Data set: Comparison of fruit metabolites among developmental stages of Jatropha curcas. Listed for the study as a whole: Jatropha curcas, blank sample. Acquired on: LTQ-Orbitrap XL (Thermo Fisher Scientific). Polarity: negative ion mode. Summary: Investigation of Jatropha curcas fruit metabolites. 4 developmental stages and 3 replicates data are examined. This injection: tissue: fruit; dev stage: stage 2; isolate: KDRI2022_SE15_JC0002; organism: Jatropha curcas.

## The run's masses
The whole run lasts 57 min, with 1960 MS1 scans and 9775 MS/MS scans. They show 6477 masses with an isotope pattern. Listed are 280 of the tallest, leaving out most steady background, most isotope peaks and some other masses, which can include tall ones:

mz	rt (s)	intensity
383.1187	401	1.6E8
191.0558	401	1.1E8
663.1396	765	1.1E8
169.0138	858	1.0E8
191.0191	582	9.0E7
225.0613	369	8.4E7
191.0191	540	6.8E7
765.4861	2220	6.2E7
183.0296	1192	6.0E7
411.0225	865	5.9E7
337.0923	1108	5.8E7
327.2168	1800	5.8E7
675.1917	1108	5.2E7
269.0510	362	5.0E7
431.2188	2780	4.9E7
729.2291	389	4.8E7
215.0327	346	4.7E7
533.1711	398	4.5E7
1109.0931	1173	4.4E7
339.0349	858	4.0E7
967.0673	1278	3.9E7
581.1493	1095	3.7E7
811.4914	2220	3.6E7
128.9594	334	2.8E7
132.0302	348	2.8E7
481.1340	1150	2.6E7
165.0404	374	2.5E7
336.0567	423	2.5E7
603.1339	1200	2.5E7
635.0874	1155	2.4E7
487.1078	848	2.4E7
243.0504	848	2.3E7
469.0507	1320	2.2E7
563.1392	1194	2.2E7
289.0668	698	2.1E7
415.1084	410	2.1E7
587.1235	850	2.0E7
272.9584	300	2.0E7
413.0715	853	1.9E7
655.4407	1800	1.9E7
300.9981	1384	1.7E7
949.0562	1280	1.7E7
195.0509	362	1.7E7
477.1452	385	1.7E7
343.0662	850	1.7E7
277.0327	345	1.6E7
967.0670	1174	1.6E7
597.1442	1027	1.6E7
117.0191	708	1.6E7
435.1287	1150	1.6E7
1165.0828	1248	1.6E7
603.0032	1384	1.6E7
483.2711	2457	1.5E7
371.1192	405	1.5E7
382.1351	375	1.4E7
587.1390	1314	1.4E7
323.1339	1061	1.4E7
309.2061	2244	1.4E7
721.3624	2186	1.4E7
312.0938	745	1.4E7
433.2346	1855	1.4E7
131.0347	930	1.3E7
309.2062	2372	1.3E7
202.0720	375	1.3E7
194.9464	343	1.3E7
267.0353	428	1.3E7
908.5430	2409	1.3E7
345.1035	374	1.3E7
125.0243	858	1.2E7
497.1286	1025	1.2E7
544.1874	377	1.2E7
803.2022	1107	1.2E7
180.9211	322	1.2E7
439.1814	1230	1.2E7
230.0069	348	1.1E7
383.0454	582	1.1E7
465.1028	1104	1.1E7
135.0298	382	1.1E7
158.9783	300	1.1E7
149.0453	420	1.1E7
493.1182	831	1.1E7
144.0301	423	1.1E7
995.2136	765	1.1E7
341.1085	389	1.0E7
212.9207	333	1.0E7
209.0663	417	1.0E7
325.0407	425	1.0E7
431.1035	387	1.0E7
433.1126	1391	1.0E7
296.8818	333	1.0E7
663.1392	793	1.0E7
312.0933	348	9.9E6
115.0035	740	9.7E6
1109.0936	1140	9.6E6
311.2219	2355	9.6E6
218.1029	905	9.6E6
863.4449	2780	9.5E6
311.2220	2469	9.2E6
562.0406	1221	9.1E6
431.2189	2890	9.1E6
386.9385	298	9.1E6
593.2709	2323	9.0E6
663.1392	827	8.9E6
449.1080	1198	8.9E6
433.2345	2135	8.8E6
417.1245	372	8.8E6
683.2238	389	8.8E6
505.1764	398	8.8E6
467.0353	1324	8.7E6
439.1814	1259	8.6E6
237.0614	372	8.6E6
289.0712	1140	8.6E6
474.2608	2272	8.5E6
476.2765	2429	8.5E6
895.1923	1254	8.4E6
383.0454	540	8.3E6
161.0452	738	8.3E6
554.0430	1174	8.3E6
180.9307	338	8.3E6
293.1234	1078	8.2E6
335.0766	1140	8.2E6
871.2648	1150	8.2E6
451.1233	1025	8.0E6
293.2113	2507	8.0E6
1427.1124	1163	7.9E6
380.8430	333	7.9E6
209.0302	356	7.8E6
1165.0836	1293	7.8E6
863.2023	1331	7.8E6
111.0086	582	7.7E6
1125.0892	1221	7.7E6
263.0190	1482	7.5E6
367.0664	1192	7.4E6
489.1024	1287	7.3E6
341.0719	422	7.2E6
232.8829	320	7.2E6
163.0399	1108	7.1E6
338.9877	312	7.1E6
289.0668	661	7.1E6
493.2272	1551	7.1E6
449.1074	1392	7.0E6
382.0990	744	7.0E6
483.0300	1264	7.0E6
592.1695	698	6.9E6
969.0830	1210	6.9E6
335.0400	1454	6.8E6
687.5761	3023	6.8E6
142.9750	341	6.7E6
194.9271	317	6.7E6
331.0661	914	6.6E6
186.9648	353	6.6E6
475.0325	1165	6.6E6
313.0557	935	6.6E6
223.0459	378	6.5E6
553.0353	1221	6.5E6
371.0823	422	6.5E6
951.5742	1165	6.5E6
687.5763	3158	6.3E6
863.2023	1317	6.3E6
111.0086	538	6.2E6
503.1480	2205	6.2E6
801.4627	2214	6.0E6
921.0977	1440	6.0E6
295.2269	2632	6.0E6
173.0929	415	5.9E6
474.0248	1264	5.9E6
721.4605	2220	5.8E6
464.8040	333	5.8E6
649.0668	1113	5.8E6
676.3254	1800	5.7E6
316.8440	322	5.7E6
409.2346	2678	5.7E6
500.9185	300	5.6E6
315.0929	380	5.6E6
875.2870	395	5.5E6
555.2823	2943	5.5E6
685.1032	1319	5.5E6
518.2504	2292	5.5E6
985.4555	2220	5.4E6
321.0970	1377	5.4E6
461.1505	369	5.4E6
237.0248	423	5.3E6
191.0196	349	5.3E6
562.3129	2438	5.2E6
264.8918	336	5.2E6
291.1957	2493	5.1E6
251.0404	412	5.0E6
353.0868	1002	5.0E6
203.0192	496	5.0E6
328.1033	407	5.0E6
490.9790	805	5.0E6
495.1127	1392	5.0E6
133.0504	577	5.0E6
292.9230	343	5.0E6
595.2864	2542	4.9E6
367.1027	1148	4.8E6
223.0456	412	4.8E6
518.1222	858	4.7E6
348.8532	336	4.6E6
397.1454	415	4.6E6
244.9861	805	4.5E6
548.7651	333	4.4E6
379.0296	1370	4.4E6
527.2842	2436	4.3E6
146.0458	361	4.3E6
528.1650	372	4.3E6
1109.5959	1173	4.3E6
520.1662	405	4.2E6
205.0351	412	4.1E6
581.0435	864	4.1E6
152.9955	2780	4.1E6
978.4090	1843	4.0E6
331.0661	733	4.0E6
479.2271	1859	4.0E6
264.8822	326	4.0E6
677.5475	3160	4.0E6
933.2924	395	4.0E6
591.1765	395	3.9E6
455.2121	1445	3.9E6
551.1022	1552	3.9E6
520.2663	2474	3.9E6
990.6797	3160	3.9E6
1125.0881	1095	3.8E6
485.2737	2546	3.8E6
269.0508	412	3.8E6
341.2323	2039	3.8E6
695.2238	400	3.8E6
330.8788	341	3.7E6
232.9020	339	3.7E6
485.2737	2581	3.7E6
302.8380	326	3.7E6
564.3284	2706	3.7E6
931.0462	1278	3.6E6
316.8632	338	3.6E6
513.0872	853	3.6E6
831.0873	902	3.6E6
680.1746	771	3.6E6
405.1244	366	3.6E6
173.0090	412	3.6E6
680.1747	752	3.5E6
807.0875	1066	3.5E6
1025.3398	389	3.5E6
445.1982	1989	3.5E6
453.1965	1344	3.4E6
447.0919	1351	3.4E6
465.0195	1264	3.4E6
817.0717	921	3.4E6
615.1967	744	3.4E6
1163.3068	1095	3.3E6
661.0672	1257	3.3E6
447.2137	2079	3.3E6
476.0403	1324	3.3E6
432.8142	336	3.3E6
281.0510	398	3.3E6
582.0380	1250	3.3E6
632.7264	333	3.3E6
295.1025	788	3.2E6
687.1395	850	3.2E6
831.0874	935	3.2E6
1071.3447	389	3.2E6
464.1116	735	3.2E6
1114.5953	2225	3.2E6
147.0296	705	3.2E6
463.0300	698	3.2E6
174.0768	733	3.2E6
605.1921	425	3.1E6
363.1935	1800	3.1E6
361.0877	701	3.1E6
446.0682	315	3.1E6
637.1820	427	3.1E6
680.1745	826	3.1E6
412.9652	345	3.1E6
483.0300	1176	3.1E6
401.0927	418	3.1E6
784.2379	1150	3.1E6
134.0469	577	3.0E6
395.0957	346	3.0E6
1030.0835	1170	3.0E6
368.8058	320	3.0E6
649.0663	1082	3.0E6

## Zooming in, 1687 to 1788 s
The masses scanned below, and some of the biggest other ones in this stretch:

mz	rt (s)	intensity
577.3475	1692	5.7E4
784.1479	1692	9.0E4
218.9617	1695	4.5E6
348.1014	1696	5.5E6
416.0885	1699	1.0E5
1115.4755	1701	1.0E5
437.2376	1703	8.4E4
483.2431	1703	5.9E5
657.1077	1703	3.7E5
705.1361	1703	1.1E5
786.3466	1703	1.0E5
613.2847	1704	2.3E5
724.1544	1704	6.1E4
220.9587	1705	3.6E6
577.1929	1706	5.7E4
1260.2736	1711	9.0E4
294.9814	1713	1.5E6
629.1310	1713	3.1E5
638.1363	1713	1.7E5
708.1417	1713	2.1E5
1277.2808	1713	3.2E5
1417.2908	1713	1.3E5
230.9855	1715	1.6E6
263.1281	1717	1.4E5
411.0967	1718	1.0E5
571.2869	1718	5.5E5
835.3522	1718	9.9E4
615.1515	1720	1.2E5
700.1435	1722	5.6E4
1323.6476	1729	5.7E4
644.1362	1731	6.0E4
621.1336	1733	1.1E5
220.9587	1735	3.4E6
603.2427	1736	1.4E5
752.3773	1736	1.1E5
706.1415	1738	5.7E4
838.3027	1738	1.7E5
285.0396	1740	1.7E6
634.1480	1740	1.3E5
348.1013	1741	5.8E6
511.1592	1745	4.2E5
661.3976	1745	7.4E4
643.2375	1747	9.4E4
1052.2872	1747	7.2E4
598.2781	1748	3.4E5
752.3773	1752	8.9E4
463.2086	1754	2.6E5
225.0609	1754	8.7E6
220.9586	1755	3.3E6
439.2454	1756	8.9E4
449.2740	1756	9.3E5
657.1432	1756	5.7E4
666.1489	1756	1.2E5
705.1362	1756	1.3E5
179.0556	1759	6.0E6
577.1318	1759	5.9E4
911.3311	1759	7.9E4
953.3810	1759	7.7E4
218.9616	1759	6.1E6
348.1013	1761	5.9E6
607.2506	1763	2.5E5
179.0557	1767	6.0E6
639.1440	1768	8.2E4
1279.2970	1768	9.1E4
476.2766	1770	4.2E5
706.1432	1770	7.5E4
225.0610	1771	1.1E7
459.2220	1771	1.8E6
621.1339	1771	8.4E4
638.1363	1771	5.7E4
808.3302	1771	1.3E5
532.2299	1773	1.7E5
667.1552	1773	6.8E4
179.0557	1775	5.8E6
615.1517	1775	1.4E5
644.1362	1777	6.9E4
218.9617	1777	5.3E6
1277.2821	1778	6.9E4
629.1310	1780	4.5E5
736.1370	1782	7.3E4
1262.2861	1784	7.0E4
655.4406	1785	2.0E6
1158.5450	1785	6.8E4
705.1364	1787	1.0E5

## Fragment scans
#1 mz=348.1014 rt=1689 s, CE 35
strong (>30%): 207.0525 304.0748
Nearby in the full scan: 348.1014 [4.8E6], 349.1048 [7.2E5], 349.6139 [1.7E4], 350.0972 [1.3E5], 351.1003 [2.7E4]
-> Tentatively Ampicillin, CC1(C)SC2C(NC(=O)C(N)c3ccccc3)C(=O)N2C1C(=O)O or a related isomer (C16H19N3O4S, [M-H]-). This scan alone may not settle the call. Estimated probability 0.56.
Fragment ions:
- 304.0748 = C14H14N3O3S- (loss of C2H4O)

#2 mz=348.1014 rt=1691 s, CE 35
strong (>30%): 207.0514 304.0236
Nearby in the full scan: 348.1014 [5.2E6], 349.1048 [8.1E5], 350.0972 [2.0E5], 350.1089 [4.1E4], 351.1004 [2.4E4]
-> Tentative composition C16H18N3O4S-. This scan alone may not settle the call. Much of the strong signal is not assigned to this ion.

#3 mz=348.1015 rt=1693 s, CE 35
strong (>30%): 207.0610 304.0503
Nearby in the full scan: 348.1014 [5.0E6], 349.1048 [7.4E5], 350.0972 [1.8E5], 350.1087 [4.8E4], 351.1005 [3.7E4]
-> Tentatively Ampicillin, CC1(C)SC2C(NC(=O)C(N)c3ccccc3)C(=O)N2C1C(=O)O or a related isomer (C16H19N3O4S, [M-H]-). This scan alone may not settle the call. Estimated probability 0.68.
Fragment ions:
- 207.0610 = C10H11N2OS-

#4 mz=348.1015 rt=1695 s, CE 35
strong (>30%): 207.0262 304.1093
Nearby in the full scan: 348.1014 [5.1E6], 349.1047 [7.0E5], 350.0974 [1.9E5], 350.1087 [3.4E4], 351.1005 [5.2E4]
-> Tentatively Ampicillin, CC1(C)SC2C(NC(=O)C(N)c3ccccc3)C(=O)N2C1C(=O)O or a related isomer (C16H19N3O4S, [M-H]-). This scan alone may not settle the call. Estimated probability 0.56.

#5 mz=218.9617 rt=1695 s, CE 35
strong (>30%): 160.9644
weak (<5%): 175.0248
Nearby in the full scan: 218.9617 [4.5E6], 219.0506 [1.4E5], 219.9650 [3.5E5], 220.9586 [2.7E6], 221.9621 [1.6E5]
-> Tentative composition C8H5Cl2O3-. Much of the strong signal is not assigned to this ion.

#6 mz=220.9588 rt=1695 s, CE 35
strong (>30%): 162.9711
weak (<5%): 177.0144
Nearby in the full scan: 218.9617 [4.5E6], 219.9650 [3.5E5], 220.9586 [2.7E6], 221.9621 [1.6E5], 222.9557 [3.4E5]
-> [M-H]- of C8H6Cl2O3; best candidate, uncertain: 2,4-Dichlorophenoxyacetic acid, O=C(O)COc1ccc(Cl)cc1Cl. What was isolated is the M+2 isotope of that ion. Estimated probability 0.67.

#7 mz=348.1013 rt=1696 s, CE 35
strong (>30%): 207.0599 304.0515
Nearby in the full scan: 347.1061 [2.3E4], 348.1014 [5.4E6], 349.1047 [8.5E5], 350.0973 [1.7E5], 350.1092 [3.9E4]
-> Tentatively Ampicillin, CC1(C)SC2C(NC(=O)C(N)c3ccccc3)C(=O)N2C1C(=O)O or a related isomer (C16H19N3O4S, [M-H]-). This scan alone may not settle the call. Estimated probability 0.68.
Fragment ions:
- 207.0599 = C10H11N2OS-

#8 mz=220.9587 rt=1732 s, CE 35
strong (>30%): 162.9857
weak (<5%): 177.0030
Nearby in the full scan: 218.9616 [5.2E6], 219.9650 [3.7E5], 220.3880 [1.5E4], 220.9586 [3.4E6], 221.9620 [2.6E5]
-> Tentative composition C8H5Cl2O3-. What was isolated is the M+2 isotope of that ion.

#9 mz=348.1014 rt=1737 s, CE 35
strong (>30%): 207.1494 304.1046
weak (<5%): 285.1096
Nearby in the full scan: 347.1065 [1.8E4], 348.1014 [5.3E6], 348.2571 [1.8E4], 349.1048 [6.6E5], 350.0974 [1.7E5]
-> Tentative composition C16H18N3O4S-. This scan alone may not settle the call. Much of the strong signal is not assigned to this ion.

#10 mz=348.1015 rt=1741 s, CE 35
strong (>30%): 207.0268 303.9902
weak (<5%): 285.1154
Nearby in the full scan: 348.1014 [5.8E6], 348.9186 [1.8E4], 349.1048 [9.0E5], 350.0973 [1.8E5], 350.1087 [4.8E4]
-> Tentatively Ampicillin, CC1(C)SC2C(NC(=O)C(N)c3ccccc3)C(=O)N2C1C(=O)O or a related isomer (C16H19N3O4S, [M-H]-). This scan alone may not settle the call. Estimated probability 0.68.

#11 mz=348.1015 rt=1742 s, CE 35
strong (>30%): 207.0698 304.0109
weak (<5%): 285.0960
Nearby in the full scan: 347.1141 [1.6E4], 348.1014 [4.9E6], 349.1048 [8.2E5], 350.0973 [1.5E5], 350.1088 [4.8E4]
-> Tentative composition C16H18N3O4S-. This scan alone may not settle the call.

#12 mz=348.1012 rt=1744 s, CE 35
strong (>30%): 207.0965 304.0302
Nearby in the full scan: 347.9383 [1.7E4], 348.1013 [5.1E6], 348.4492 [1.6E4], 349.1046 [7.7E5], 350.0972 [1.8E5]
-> Tentatively Ampicillin, CC1(C)SC2C(NC(=O)C(N)c3ccccc3)C(=O)N2C1C(=O)O or a related isomer (C16H19N3O4S, [M-H]-). This scan alone may not settle the call. Estimated probability 0.68.
Fragment ions:
- 207.0965 = C11H15N2S-

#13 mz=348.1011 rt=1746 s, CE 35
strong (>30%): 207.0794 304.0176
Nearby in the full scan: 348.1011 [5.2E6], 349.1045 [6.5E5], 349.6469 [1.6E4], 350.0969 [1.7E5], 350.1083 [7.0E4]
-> Tentative composition C16H18N3O4S-. This scan alone may not settle the call.

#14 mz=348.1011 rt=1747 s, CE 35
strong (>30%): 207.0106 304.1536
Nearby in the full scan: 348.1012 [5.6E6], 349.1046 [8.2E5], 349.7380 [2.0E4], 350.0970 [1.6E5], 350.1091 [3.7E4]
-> Tentatively Ampicillin, CC1(C)SC2C(NC(=O)C(N)c3ccccc3)C(=O)N2C1C(=O)O or a related isomer (C16H19N3O4S, [M-H]-). This scan alone may not settle the call. Estimated probability 0.68.

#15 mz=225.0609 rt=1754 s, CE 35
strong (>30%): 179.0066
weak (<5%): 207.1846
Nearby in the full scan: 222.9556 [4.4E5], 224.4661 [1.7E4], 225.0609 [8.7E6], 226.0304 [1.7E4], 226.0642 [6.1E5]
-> Tentative composition C7H13O8-. This scan alone may not settle the call. Much of the strong signal is not assigned to this ion.

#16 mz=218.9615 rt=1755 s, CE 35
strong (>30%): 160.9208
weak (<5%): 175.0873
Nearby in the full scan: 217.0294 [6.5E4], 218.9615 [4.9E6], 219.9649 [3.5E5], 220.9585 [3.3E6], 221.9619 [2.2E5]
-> Composition C8H5Cl2O3-; not identified further. This scan alone may not settle the call. Much of the strong signal is not assigned to this ion.

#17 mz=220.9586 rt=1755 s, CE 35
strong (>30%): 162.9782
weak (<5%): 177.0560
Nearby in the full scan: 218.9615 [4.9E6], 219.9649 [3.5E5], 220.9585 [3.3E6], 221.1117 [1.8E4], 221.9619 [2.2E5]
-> Tentative composition C8H5Cl2O3-. What was isolated is the M+2 isotope of that ion.

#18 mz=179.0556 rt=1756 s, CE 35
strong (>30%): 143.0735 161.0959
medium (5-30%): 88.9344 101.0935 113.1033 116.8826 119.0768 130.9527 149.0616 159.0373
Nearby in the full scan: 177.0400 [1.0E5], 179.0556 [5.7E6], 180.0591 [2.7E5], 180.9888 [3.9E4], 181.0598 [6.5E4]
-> Tentative composition C6H11O6-. Another ion of the same compound would help confirm this. Much of the strong signal is not assigned to this ion.

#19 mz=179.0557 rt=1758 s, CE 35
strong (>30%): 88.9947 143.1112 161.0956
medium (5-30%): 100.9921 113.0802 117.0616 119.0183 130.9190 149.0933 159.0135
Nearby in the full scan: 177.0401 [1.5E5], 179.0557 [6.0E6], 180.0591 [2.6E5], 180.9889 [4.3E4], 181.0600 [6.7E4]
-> Tentative composition C6H11O6-. Another ion of the same compound would help confirm this. Much of the strong signal is not assigned to this ion.

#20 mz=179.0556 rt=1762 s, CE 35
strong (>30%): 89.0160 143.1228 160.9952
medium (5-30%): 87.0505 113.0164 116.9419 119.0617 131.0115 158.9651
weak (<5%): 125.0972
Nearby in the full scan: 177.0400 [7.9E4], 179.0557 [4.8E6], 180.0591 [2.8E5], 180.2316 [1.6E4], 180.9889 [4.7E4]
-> Tentative composition C6H11O6-. Another ion of the same compound would help confirm this. Much of the strong signal is not assigned to this ion.

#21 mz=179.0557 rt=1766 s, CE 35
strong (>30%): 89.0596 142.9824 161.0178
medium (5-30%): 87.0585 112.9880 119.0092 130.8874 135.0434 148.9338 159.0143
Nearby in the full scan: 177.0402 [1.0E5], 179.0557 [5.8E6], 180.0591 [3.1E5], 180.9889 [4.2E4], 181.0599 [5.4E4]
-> Tentative composition C6H11O6-. Another ion of the same compound would help confirm this. Much of the strong signal is not assigned to this ion.

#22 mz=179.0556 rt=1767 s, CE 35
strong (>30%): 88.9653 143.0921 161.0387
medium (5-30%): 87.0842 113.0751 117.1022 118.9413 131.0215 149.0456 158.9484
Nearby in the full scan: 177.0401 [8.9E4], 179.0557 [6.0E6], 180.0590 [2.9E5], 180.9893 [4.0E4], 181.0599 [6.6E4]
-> Tentative composition C6H11O6-. Another ion of the same compound would help confirm this. Much of the strong signal is not assigned to this ion.

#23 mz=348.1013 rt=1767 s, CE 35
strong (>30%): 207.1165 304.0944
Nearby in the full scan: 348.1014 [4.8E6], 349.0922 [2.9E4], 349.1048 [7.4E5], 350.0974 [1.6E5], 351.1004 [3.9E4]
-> Tentative composition C16H18N3O4S-. This scan alone may not settle the call. Much of the strong signal is not assigned to this ion.

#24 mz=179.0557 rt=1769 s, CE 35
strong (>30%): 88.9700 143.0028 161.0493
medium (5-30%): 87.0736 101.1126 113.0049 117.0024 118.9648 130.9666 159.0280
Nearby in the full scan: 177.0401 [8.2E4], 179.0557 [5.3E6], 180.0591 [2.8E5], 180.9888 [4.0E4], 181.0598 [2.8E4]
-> Tentative composition C6H11O6-. Another ion of the same compound would help confirm this. Much of the strong signal is not assigned to this ion.

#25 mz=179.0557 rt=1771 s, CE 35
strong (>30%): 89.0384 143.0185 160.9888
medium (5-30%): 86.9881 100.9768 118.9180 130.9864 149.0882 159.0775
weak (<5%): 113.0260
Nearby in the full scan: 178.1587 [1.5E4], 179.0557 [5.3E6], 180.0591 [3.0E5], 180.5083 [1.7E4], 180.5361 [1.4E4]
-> Tentative composition C6H11O6-. Another ion of the same compound would help confirm this. Much of the strong signal is not assigned to this ion.

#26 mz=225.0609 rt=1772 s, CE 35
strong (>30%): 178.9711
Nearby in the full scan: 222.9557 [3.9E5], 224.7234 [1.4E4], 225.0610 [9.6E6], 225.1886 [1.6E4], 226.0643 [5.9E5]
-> Tentative composition C7H13O8-. This scan alone may not settle the call. Much of the strong signal is not assigned to this ion.

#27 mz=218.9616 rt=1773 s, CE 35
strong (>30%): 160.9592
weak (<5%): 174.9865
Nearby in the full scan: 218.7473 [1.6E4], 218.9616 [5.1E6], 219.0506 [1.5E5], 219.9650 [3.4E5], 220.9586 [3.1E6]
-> Composition C8H5Cl2O3-; not identified further. This scan alone may not settle the call. Much of the strong signal is not assigned to this ion.

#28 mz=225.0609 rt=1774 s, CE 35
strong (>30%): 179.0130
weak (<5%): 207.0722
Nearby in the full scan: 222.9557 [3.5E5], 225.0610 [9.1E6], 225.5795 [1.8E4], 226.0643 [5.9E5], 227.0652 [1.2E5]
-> Tentative composition C7H13O8-. This scan alone may not settle the call. Much of the strong signal is not assigned to this ion.

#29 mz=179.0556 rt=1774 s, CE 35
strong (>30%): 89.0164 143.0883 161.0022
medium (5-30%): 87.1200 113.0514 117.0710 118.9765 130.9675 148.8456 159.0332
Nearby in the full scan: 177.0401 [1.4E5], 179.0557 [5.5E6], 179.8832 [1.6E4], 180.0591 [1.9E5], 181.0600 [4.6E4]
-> Tentative composition C6H11O6-. Another ion of the same compound would help confirm this. Much of the strong signal is not assigned to this ion.

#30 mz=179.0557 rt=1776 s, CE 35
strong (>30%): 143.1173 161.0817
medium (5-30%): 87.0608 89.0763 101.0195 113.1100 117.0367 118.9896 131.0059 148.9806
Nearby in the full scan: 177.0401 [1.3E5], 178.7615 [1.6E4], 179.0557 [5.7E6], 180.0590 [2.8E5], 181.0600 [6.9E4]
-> Tentative composition C6H11O6-. Another ion of the same compound would help confirm this. Much of the strong signal is not assigned to this ion.

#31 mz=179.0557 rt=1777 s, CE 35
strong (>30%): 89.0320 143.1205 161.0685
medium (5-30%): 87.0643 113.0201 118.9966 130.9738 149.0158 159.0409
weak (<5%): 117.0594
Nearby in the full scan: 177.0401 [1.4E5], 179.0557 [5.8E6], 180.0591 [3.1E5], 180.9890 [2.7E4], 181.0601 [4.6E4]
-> Tentative composition C6H11O6-. Another ion of the same compound would help confirm this. Much of the strong signal is not assigned to this ion.

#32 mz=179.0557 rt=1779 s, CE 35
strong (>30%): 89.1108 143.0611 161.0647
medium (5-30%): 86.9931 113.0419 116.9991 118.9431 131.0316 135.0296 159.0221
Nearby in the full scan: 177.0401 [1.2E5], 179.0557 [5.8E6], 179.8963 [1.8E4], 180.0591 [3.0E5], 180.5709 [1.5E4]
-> Tentative composition C6H11O6-. Another ion of the same compound would help confirm this. Much of the strong signal is not assigned to this ion.

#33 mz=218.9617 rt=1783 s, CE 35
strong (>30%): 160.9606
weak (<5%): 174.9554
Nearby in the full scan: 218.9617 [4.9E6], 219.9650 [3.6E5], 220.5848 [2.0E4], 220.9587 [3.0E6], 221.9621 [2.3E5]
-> [M-H]- of C8H6Cl2O3; best candidate, uncertain: 2,4-Dichlorophenoxyacetic acid, O=C(O)COc1ccc(Cl)cc1Cl. Much of the strong signal is not assigned to this ion.

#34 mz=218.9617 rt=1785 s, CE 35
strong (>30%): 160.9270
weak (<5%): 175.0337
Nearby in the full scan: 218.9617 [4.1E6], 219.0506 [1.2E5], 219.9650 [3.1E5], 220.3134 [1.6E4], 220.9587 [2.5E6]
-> Tentative composition C8H5Cl2O3-. Much of the strong signal is not assigned to this ion.

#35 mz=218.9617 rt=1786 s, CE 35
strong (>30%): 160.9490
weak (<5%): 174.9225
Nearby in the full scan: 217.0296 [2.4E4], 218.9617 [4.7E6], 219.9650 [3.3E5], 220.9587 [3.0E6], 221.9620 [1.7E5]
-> Composition C8H5Cl2O3-; not identified further. This scan alone may not settle the call. Much of the strong signal is not assigned to this ion.

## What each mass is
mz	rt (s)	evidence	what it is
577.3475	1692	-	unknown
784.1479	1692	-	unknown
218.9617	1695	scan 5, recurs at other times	tentatively C8H5Cl2O3- (the spectrum may be mixed) (perhaps background, or a peak's tail)
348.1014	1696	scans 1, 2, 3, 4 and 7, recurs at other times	tentatively Ampicillin or an isomer, C16H19N3O4S [M-H]- (perhaps background, or a peak's tail)
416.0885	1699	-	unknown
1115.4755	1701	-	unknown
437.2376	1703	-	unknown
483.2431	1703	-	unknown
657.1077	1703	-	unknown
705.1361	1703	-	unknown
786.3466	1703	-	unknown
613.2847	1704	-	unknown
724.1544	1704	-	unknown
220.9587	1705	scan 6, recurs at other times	perhaps an isotope peak of C8H5Cl2O3- (perhaps background, or a peak's tail)
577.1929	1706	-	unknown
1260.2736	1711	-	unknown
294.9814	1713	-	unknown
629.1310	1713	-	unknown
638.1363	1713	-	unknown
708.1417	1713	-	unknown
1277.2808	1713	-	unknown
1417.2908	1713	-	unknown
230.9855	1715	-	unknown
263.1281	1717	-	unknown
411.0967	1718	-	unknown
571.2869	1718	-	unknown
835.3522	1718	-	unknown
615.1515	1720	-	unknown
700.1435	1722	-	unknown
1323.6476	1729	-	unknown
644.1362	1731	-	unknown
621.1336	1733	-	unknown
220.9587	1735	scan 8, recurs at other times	perhaps an isotope peak of C8H5Cl2O3- (perhaps background, or a peak's tail)
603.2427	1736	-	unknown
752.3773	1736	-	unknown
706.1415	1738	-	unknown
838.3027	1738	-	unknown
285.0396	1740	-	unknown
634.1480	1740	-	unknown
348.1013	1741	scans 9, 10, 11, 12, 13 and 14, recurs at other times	tentatively Ampicillin or an isomer, C16H19N3O4S [M-H]- (perhaps background, or a peak's tail)
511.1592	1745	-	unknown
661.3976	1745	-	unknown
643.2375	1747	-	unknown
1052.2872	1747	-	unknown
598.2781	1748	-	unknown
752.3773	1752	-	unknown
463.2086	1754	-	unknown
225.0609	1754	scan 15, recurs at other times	tentatively C7H13O8- (the spectrum may be mixed) (perhaps background, or a peak's tail)
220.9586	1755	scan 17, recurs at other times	perhaps an isotope peak of C8H5Cl2O3- (perhaps background, or a peak's tail)
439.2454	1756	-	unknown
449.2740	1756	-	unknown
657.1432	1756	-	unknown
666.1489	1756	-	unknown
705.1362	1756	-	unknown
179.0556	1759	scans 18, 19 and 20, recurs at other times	tentatively C6H11O6- (the spectrum may be mixed) (perhaps background, or a peak's tail)
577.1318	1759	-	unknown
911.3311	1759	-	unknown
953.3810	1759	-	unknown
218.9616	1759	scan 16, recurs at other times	probably C8H5Cl2O3- (the spectrum may be mixed) (perhaps background, or a peak's tail)
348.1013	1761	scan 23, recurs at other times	tentatively C16H18N3O4S- (the spectrum may be mixed) (perhaps background, or a peak's tail)
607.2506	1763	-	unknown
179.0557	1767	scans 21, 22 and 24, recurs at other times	tentatively C6H11O6- (the spectrum may be mixed) (perhaps background, or a peak's tail)
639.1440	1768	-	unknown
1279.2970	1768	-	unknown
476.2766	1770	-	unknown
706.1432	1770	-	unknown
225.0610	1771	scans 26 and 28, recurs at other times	tentatively C7H13O8- (the spectrum may be mixed) (perhaps background, or a peak's tail)
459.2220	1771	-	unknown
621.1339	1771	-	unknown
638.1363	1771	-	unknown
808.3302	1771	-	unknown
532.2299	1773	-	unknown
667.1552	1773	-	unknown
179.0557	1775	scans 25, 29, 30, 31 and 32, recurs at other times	tentatively C6H11O6- (the spectrum may be mixed) (perhaps background, or a peak's tail)
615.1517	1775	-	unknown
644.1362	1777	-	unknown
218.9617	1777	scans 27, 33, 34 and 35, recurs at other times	tentatively 2,4-Dichlorophenoxyacetic acid, C8H6Cl2O3 [M-H]- (the spectrum may be mixed) (perhaps background, or a peak's tail)
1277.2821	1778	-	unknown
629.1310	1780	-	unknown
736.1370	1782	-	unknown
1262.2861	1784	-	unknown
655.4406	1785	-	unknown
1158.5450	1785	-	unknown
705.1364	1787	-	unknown